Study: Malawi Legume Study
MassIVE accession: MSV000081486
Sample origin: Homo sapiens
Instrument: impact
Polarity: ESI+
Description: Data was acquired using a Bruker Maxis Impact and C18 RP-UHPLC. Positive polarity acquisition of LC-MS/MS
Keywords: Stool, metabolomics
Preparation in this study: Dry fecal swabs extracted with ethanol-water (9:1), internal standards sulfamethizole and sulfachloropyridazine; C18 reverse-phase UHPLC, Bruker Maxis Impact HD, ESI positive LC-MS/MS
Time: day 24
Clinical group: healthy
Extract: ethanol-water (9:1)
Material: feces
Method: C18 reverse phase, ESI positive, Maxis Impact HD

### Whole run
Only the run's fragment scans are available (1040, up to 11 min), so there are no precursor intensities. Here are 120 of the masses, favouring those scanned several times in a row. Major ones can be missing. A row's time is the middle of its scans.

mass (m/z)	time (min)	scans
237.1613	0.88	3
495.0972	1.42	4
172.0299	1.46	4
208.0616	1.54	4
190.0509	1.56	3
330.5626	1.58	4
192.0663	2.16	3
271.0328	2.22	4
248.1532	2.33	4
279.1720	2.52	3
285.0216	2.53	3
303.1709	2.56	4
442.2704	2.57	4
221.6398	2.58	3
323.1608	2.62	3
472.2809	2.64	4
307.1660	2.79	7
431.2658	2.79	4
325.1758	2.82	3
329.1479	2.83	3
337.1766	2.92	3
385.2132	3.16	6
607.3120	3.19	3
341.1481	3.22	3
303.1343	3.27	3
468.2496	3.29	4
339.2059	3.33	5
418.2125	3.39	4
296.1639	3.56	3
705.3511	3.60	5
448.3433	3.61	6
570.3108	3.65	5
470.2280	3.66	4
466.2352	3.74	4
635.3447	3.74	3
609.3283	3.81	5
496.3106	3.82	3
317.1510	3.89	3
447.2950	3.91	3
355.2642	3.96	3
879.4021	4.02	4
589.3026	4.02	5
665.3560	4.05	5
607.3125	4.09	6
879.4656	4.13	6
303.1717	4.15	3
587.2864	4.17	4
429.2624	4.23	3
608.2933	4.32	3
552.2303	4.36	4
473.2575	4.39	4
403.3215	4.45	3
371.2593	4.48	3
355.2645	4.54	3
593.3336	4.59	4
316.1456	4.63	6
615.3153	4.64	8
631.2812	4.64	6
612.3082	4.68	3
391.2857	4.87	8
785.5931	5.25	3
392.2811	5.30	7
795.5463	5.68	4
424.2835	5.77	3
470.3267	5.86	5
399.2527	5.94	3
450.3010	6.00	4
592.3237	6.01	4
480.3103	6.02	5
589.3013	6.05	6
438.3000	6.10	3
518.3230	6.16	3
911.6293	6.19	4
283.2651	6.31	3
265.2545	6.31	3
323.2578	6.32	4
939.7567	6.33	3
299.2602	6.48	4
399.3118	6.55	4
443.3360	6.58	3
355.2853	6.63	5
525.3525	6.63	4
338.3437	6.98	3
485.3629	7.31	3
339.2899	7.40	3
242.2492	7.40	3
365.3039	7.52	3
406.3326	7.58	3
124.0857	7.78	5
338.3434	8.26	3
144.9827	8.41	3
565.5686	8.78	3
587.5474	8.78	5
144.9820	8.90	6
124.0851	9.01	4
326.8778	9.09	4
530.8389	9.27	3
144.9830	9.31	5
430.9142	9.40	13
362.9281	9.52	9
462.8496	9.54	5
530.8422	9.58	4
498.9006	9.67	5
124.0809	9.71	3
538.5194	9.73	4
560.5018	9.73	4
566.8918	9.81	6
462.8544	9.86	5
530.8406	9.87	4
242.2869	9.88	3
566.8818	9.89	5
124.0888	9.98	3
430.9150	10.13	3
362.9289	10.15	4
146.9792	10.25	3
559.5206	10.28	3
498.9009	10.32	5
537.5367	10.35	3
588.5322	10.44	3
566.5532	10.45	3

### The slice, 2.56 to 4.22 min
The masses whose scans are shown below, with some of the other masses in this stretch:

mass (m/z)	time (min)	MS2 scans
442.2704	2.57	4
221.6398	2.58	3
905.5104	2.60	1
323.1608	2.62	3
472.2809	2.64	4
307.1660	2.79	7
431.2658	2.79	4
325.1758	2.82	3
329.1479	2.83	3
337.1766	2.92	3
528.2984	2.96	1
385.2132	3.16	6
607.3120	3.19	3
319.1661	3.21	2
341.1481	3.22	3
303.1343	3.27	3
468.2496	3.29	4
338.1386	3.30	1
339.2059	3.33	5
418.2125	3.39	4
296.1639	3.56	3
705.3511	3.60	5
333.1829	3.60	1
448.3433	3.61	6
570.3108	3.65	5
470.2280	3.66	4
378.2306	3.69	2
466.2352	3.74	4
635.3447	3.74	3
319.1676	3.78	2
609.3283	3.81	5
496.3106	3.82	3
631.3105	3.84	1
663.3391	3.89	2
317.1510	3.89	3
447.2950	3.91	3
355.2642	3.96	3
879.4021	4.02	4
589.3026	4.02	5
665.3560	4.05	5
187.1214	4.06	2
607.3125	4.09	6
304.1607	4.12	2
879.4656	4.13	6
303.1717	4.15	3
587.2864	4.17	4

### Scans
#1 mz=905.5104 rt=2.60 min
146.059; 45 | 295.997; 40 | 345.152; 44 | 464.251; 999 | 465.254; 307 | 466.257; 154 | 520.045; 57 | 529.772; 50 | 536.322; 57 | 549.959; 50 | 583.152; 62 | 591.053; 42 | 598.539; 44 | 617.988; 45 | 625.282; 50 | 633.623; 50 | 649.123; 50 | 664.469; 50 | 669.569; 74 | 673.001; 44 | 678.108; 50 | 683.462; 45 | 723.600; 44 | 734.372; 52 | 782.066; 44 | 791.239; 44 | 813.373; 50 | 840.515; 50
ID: Tentative composition C50H70N6NaO8+. Another ion of the same compound would help confirm this.
Annotated peaks:
  583.152 C27H24N6NaO8+

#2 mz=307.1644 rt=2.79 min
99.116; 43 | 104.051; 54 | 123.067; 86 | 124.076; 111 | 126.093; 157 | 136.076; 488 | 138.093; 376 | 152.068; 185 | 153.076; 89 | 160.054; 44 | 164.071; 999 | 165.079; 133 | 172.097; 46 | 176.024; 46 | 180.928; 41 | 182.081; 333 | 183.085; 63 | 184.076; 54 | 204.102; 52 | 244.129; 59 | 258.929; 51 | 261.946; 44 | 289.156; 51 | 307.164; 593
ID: Composition C16H23N2O4+; not identified further.
Annotated peaks:
  99.116 C7H15+
  104.051 C7H6N+
  124.076 C7H10NO+ loss of C9H13NO3
  126.093 C7H12NO+ loss of C9H11NO3
  136.076 C8H10NO+ loss of C8H13NO3
  164.071 C9H10NO2+ loss of C7H13NO2
  172.097 C8H14NO3+ loss of C8H9NO
  182.081 C9H12NO3+ loss of C7H11NO
  204.102 C12H14NO2+ loss of C4H9NO2
  289.156 C16H21N2O3+ loss of H2O
  307.164 C16H23N2O4+ precursor

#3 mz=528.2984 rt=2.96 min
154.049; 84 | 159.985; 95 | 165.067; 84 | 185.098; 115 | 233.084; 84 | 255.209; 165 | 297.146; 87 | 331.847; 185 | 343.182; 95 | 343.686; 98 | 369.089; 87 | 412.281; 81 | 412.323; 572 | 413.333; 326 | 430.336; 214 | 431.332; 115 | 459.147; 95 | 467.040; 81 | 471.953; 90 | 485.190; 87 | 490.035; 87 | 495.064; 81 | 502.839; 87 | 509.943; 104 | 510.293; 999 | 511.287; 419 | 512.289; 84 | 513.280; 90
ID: Tentative composition C27H46NO7S+.
Annotated peaks:
  154.049 C7H8NO3+
  185.098 C10H17OS+
  233.084 C10H17O4S+
  255.209 C19H27+
  412.323 C24H46NO2S+ loss of C3O5
  510.293 C27H44NO6S+ loss of H2O

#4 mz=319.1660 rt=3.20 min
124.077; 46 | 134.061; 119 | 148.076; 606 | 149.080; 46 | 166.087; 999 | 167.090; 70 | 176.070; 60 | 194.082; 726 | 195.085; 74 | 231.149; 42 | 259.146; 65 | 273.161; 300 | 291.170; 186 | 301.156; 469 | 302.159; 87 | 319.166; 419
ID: Likely formula C17H22N2O4 ([M+H]+, ion C17H23N2O4+).
Annotated peaks:
  124.077 C7H10NO+ loss of C10H13NO3
  134.061 C8H8NO+ loss of C9H15NO3
  148.076 C9H10NO+ loss of C8H13NO3
  166.087 C9H12NO2+ loss of C8H11NO2
  176.070 C10H10NO2+ loss of C7H13NO2
  194.082 C10H12NO3+ loss of C7H11NO
  231.149 C14H19N2O+ loss of C3H4O3
  259.146 C15H19N2O2+ loss of C2H4O2
  273.161 C16H21N2O2+ loss of CH2O2
  291.170 C16H23N2O3+ loss of CO
  301.156 C17H21N2O3+ loss of H2O
  319.166 C17H23N2O4+ precursor

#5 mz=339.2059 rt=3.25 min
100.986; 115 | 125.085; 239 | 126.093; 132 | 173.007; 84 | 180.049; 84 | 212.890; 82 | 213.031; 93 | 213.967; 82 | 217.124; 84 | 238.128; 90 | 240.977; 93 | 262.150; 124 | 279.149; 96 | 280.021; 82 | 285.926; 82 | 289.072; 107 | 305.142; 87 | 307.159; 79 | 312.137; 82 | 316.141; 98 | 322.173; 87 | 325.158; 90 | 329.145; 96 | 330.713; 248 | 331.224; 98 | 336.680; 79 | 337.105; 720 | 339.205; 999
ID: Tentative composition C21H27N2O2+. A better scan would help confirm this.

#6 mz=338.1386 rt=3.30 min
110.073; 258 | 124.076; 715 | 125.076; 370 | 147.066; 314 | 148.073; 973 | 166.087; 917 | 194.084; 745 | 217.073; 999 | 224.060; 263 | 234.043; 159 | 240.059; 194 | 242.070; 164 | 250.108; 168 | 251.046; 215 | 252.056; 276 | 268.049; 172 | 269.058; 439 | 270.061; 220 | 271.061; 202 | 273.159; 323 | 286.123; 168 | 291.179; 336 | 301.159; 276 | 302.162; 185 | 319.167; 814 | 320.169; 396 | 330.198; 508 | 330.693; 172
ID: Tentative composition C20H20NO4+.

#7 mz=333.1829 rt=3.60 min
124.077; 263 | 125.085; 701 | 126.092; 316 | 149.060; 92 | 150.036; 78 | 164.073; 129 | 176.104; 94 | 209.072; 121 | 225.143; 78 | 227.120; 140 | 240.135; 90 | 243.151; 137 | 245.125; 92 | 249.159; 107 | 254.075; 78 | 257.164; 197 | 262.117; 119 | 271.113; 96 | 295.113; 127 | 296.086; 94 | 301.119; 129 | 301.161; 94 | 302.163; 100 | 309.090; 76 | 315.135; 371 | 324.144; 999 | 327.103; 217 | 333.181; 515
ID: Tentative composition C18H25N2O4+. A better scan would help confirm this.

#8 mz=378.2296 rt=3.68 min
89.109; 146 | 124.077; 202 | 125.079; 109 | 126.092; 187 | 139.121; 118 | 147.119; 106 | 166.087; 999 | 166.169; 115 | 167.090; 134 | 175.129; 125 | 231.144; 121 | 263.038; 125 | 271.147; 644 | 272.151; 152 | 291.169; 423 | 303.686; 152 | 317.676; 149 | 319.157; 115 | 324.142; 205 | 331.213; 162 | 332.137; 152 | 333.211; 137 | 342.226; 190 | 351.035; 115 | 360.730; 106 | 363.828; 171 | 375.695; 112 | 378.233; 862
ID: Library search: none. No formula scored well. Neutral losses: C3H9N to 319.157. Low-mass fragments fit 124.077 C7H10NO+.

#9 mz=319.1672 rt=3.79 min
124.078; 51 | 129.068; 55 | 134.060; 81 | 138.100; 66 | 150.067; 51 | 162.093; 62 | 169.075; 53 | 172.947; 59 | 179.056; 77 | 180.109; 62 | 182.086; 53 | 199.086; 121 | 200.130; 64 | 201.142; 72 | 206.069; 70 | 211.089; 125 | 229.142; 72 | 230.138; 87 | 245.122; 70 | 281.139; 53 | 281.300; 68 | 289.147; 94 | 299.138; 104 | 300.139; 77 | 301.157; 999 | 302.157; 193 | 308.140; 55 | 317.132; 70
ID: Likely formula C17H22N2O4 ([M+H]+, ion C17H23N2O4+). A better scan would help confirm this.
Annotated peaks:
  134.060 C8H8NO+ loss of C9H15NO3
  169.075 C11H9N2+ loss of C6H14O4
  199.086 C12H11N2O+ loss of C5H12O3
  200.130 C10H18NO3+ loss of C7H5NO
  230.138 C11H20NO4+ loss of C6H3N
  301.157 C17H21N2O3+ loss of H2O

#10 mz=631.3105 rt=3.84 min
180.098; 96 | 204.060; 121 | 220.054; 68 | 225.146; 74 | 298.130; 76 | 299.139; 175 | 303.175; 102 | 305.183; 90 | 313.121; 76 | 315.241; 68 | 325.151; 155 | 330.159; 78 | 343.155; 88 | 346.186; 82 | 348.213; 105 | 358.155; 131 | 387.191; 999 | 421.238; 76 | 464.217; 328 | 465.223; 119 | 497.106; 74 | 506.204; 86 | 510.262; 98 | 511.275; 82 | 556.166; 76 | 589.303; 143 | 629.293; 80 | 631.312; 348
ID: Likely formula C33H44N4O7 ([M+Na]+, ion C33H44N4NaO7+). Another ion of the same compound would help confirm this.
Annotated peaks:
  180.098 C5H14N3O4+
  204.060 C4H11N3NaO5+
  220.054 C4H11N3NaO6+
  225.146 C11H22NaO3+
  303.175 C22H23O+
  511.275 C27H40N2NaO6+ loss of C6H4N2O
  631.312 C33H44N4NaO7+ precursor

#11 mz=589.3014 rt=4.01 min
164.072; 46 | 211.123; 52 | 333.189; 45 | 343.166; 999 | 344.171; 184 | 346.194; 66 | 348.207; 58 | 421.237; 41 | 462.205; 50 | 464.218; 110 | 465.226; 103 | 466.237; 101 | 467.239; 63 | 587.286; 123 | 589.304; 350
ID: Likely formula C33H40N4O6 ([M+H]+, ion C33H41N4O6+).
Possible structures for C33H40N4O6 [M+H]+ (probability):
  CC=C1C(=Cc2[nH]c(C=C3N=C(CC4NC(=O)C(CC)=C4C)C(C)=C3CCC(=O)O)c(CCC(=O)O)c2C)NC(=O)C1C (in silico): 12%
  other: 88%
Annotated peaks:
  164.072 C9H10NO2+
  211.123 C14H15N2+
  343.166 C19H23N2O4+
  346.194 C22H24N3O+
  348.207 C22H26N3O+
  464.218 C26H30N3O5+ loss of C7H11NO
  465.226 C28H33O6+ loss of C5H8N4
  589.304 C33H41N4O6+ precursor

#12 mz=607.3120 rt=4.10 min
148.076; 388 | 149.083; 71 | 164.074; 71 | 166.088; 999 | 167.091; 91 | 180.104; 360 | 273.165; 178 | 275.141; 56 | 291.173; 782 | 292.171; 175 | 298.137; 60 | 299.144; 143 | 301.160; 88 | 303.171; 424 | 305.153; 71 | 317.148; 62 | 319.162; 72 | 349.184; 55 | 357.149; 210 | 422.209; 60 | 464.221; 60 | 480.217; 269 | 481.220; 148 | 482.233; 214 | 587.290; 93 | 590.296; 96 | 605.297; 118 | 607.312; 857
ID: Likely formula C33H42N4O7 ([M+H]+, ion C33H43N4O7+).
Annotated peaks:
  148.076 C9H10NO+
  149.083 C7H9N4+
  166.088 C9H12NO2+
  273.165 C21H21+
  292.171 C20H22NO+
  299.144 C22H19O+
  301.160 C22H21O+
  303.171 C17H23N2O3+
  305.153 C21H21O2+
  319.162 C12H23N4O6+
  357.149 C24H21O3+
  422.209 C24H28N3O4+ loss of C9H15NO3
  481.220 C28H33O7+ loss of C5H10N4
  482.233 C31H32NO4+
  607.312 C33H43N4O7+ precursor

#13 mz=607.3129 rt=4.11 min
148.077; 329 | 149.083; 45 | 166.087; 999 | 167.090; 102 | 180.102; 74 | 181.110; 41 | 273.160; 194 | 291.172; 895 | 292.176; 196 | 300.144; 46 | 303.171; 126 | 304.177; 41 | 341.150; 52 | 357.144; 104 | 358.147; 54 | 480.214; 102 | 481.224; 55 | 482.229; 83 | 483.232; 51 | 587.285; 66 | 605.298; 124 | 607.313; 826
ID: Tentative composition C33H43N4O7+.
Annotated peaks:
  148.077 C9H10NO+
  166.087 C9H12NO2+
  180.102 C10H14NO2+
  273.160 C16H21N2O2+
  291.172 C16H23N2O3+
  300.144 C14H22NO6+
  303.171 C17H23N2O3+
  341.150 C19H21N2O4+
  357.144 C19H21N2O5+
  358.147 C23H20NO3+
  481.224 C28H33O7+ loss of C5H10N4
  482.229 C26H32N3O6+ loss of C7H11NO
  483.232 C30H31N2O4+
  607.313 C33H43N4O7+ precursor

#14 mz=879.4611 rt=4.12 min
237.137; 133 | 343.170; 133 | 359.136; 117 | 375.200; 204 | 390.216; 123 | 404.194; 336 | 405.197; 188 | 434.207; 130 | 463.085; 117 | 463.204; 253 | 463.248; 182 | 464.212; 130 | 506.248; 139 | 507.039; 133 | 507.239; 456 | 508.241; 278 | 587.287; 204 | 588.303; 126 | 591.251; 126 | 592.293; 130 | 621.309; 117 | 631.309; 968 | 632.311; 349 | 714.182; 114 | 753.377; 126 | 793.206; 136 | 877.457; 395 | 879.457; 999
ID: Composition C42H71O19+; not identified further. A better scan would help confirm this.

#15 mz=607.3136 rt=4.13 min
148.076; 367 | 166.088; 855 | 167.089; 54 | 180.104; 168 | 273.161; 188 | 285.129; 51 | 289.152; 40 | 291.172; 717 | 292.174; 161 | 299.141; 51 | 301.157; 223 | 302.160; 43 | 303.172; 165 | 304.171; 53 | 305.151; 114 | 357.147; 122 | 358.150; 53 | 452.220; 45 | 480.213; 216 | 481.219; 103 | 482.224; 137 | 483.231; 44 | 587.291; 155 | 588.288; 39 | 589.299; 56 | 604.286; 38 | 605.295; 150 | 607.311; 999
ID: Tentative composition C33H43N4O7+.
Annotated peaks:
  148.076 C9H10NO+
  166.088 C9H12NO2+
  273.161 C16H21N2O2+
  285.129 C21H17O+
  289.152 C11H21N4O5+
  291.172 C16H23N2O3+
  304.171 C21H22NO+
  305.151 C16H21N2O4+
  483.231 C30H31N2O4+
  589.299 C33H41N4O6+ loss of H2O
  607.311 C33H43N4O7+ precursor

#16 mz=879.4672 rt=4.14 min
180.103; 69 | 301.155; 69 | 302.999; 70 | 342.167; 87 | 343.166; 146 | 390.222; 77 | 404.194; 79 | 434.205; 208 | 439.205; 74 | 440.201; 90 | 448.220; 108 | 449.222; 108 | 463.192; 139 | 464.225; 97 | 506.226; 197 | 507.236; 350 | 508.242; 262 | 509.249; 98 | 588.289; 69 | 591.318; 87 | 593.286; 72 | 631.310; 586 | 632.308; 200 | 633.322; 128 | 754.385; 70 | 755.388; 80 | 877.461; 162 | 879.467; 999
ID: Tentative composition C42H71O19+. A better scan would help confirm this.

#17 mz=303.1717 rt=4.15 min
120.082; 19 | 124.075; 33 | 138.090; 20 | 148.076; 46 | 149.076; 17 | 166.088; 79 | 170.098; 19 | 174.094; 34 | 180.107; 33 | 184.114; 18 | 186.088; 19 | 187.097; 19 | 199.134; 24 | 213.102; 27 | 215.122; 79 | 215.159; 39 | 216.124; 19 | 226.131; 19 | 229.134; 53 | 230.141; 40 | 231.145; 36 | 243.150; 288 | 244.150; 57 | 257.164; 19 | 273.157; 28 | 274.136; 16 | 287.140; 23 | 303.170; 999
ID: Tentatively CCC1=C(C)C(=O)NC1=Cc1[nH]c(C)c(CCC(=O)O)c1C or a related isomer (C17H22N2O3, [M+H]+). A better scan would help confirm this.
Possible structures for C17H22N2O3 [M+H]+ (probability):
  CCC1=C(C)C(=O)NC1=Cc1[nH]c(C)c(CCC(=O)O)c1C: 21%
  CCC1=C(CC)C(=Cc2[nH]cc(CCC(=O)O)c2C)NC1=O: 8%
  CCC1=C(C)C(=O)NC1=Cc1cc(C)c(CCCC(=O)O)[nH]1: 6%
  CCC1=C(C)C(=Cc2[nH]cc(CCC(=O)OC)c2C)NC1=O: 5%
  CCC1=C(C)C(=O)NC1=Cc1[nH]cc(CCC(=O)OC)c1C: 3%
  other: 57%
Annotated peaks:
  124.075 C7H10NO+ loss of C10H13NO2
  138.090 C8H12NO+ loss of C9H11NO2
  148.076 C9H10NO+ loss of C8H13NO2
  199.134 C11H19O3+ loss of C6H4N2
  213.102 C13H13N2O+ loss of C4H10O2
  229.134 C14H17N2O+ loss of C3H6O2
  243.150 C15H19N2O+ loss of C2H4O2
  257.164 C16H21N2O+ loss of CH2O2
  287.140 C16H19N2O3+ loss of CH4
  303.170 C17H23N2O3+ precursor

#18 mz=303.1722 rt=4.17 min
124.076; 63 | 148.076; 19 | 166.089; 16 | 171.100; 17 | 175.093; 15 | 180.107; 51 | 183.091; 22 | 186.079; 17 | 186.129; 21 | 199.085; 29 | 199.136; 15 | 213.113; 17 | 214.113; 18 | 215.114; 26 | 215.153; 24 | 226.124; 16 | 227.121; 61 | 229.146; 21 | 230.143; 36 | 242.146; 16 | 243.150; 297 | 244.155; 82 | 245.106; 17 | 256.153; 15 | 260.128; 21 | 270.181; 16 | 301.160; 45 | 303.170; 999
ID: Tentatively CCC1=C(C)C(=O)NC1=Cc1[nH]c(C)c(CCC(=O)O)c1C or a related isomer (C17H22N2O3, [M+H]+). A better scan would help confirm this.
Possible structures for C17H22N2O3 [M+H]+ (probability):
  CCC1=C(C)C(=O)NC1=Cc1[nH]c(C)c(CCC(=O)O)c1C: 21%
  CCC1=C(CC)C(=Cc2[nH]cc(CCC(=O)O)c2C)NC1=O: 8%
  CCC1=C(C)C(=O)NC1=Cc1cc(C)c(CCCC(=O)O)[nH]1: 6%
  CCC1=C(C)C(=Cc2[nH]cc(CCC(=O)OC)c2C)NC1=O: 5%
  CCC1=C(C)C(=O)NC1=Cc1[nH]cc(CCC(=O)OC)c1C: 3%
  other: 57%
Annotated peaks:
  124.076 C7H10NO+ loss of C10H13NO2
  148.076 C9H10NO+ loss of C8H13NO2
  183.091 C12H11N2+ loss of C5H12O3
  186.129 C13H16N+ loss of C4H7NO3
  226.124 C15H16NO+ loss of C2H7NO2
  243.150 C15H19N2O+ loss of C2H4O2
  260.128 C15H18NO3+ loss of C2H5N
  303.170 C17H23N2O3+ precursor

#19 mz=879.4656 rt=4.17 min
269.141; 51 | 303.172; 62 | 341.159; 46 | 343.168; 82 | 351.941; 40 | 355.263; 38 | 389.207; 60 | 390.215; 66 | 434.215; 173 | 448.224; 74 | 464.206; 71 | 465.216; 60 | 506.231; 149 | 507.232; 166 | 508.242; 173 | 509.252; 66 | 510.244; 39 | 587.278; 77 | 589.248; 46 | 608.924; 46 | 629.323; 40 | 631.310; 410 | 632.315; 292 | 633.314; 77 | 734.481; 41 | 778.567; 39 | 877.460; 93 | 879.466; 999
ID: Tentative composition C42H71O19+. A better scan would help confirm this.

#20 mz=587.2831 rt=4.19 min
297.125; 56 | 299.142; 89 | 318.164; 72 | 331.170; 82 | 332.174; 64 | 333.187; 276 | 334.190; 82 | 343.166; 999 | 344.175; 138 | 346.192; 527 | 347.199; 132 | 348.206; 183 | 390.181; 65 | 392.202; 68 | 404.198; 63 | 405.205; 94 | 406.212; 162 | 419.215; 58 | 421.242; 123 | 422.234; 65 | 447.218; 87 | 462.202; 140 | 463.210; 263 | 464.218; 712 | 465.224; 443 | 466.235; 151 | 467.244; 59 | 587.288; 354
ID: Likely formula C33H38N4O6 ([M+H]+, ion C33H39N4O6+).
Possible structures for C33H38N4O6 [M+H]+ (probability):
  C=CC1=C(C)C(Cc2[nH]c(C=c3[nH]c(=CC4=NC(=O)C(C)C4=CC)c(C)c3CCC(=O)O)c(CCC(=O)O)c2C)NC1=O: 45%
  other: 55%
Annotated peaks:
  297.125 C17H17N2O3+
  299.142 C22H19O+
  318.164 C13H24N3O6+
  331.170 C23H23O2+
  332.174 C21H22N3O+
  333.187 C23H25O2+
  343.166 C19H23N2O4+
  344.175 C22H22N3O+
  346.192 C22H24N3O+
  348.206 C22H26N3O+
  390.181 C23H24N3O3+ loss of C10H15NO3
  392.202 C28H26NO+ loss of C5H13N3O5
  406.212 C24H28N3O3+ loss of C9H11NO3
  422.234 C26H32NO4+ loss of C7H7N3O2
  447.218 C28H31O5+ loss of C5H8N4O
  462.202 C26H28N3O5+ loss of C7H11NO
  463.210 C28H31O6+ loss of C5H8N4
  464.218 C26H30N3O5+ loss of C7H9NO
  465.224 C28H33O6+ loss of C5H6N4
  587.288 C33H39N4O6+ precursor

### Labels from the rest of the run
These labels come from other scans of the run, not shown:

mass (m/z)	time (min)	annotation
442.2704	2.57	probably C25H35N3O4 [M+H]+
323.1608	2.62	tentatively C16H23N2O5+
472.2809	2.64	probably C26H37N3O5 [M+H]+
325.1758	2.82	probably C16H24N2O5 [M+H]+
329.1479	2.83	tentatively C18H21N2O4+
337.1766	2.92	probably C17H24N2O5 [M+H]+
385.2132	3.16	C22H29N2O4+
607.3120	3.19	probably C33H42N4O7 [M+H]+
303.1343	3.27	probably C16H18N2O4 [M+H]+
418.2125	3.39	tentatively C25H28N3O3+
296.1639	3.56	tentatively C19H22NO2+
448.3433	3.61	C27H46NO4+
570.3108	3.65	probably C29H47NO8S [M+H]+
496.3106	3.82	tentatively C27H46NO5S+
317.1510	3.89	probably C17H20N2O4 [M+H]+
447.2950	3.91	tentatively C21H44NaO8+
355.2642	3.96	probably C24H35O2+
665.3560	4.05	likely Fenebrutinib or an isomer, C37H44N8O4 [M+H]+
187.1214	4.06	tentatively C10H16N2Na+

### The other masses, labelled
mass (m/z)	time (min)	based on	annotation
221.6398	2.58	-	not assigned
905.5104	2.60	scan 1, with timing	probably [2M+Na]+ of the molecule that gives 442.2704 (C25H35N3O4)
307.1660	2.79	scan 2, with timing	probably [M+H-H2O]+ of the molecule that gives 325.1758 (C16H24N2O5)
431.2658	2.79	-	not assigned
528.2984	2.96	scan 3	tentatively C27H46NO7S+
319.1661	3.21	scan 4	probably C17H22N2O4 [M+H]+
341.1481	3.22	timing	probably [M+Na]+ of the molecule that gives 319.1661 (C17H22N2O4)
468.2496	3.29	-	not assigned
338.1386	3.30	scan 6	tentatively C20H20NO4+
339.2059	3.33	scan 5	tentatively C21H27N2O2+
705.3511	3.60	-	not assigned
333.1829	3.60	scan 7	tentatively C18H25N2O4+
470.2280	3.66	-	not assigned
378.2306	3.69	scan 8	not assigned
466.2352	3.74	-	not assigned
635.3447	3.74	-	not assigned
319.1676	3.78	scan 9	probably C17H22N2O4 [M+H]+
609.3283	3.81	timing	probably [M+H]+ of the molecule that gives 631.3105 (C33H44N4O7)
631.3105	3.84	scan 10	probably C33H44N4O7 [M+Na]+
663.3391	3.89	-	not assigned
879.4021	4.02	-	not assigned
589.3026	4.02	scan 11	probably C33H40N4O6 [M+H]+
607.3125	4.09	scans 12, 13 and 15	probably C33H42N4O7 [M+H]+
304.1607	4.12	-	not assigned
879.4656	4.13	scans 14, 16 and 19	probably C42H71O19+
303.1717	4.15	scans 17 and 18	tentatively CCC1=C(C)C(=O)NC1=Cc1[nH]c(C)c(CCC(=O)O)c1C or an isomer, C17H22N2O3 [M+H]+
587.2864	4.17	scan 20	probably C33H38N4O6 [M+H]+

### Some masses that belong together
- At 2.57 min, 2 masses probably come from one molecule, C25H35N3O4: 442.2704 [M+H]+ and 905.5104 [2M+Na]+.
- At 2.82 min, 2 masses probably come from one molecule, C16H24N2O5: 325.1758 [M+H]+ and 307.1660 [M+H-H2O]+.
- At 3.21 min, 2 masses probably come from one molecule, C17H22N2O4: 319.1661 [M+H]+ and 341.1481 [M+Na]+.
- At 3.84 min, 2 masses probably come from one molecule, C33H44N4O7: 631.3105 [M+Na]+ and 609.3283 [M+H]+.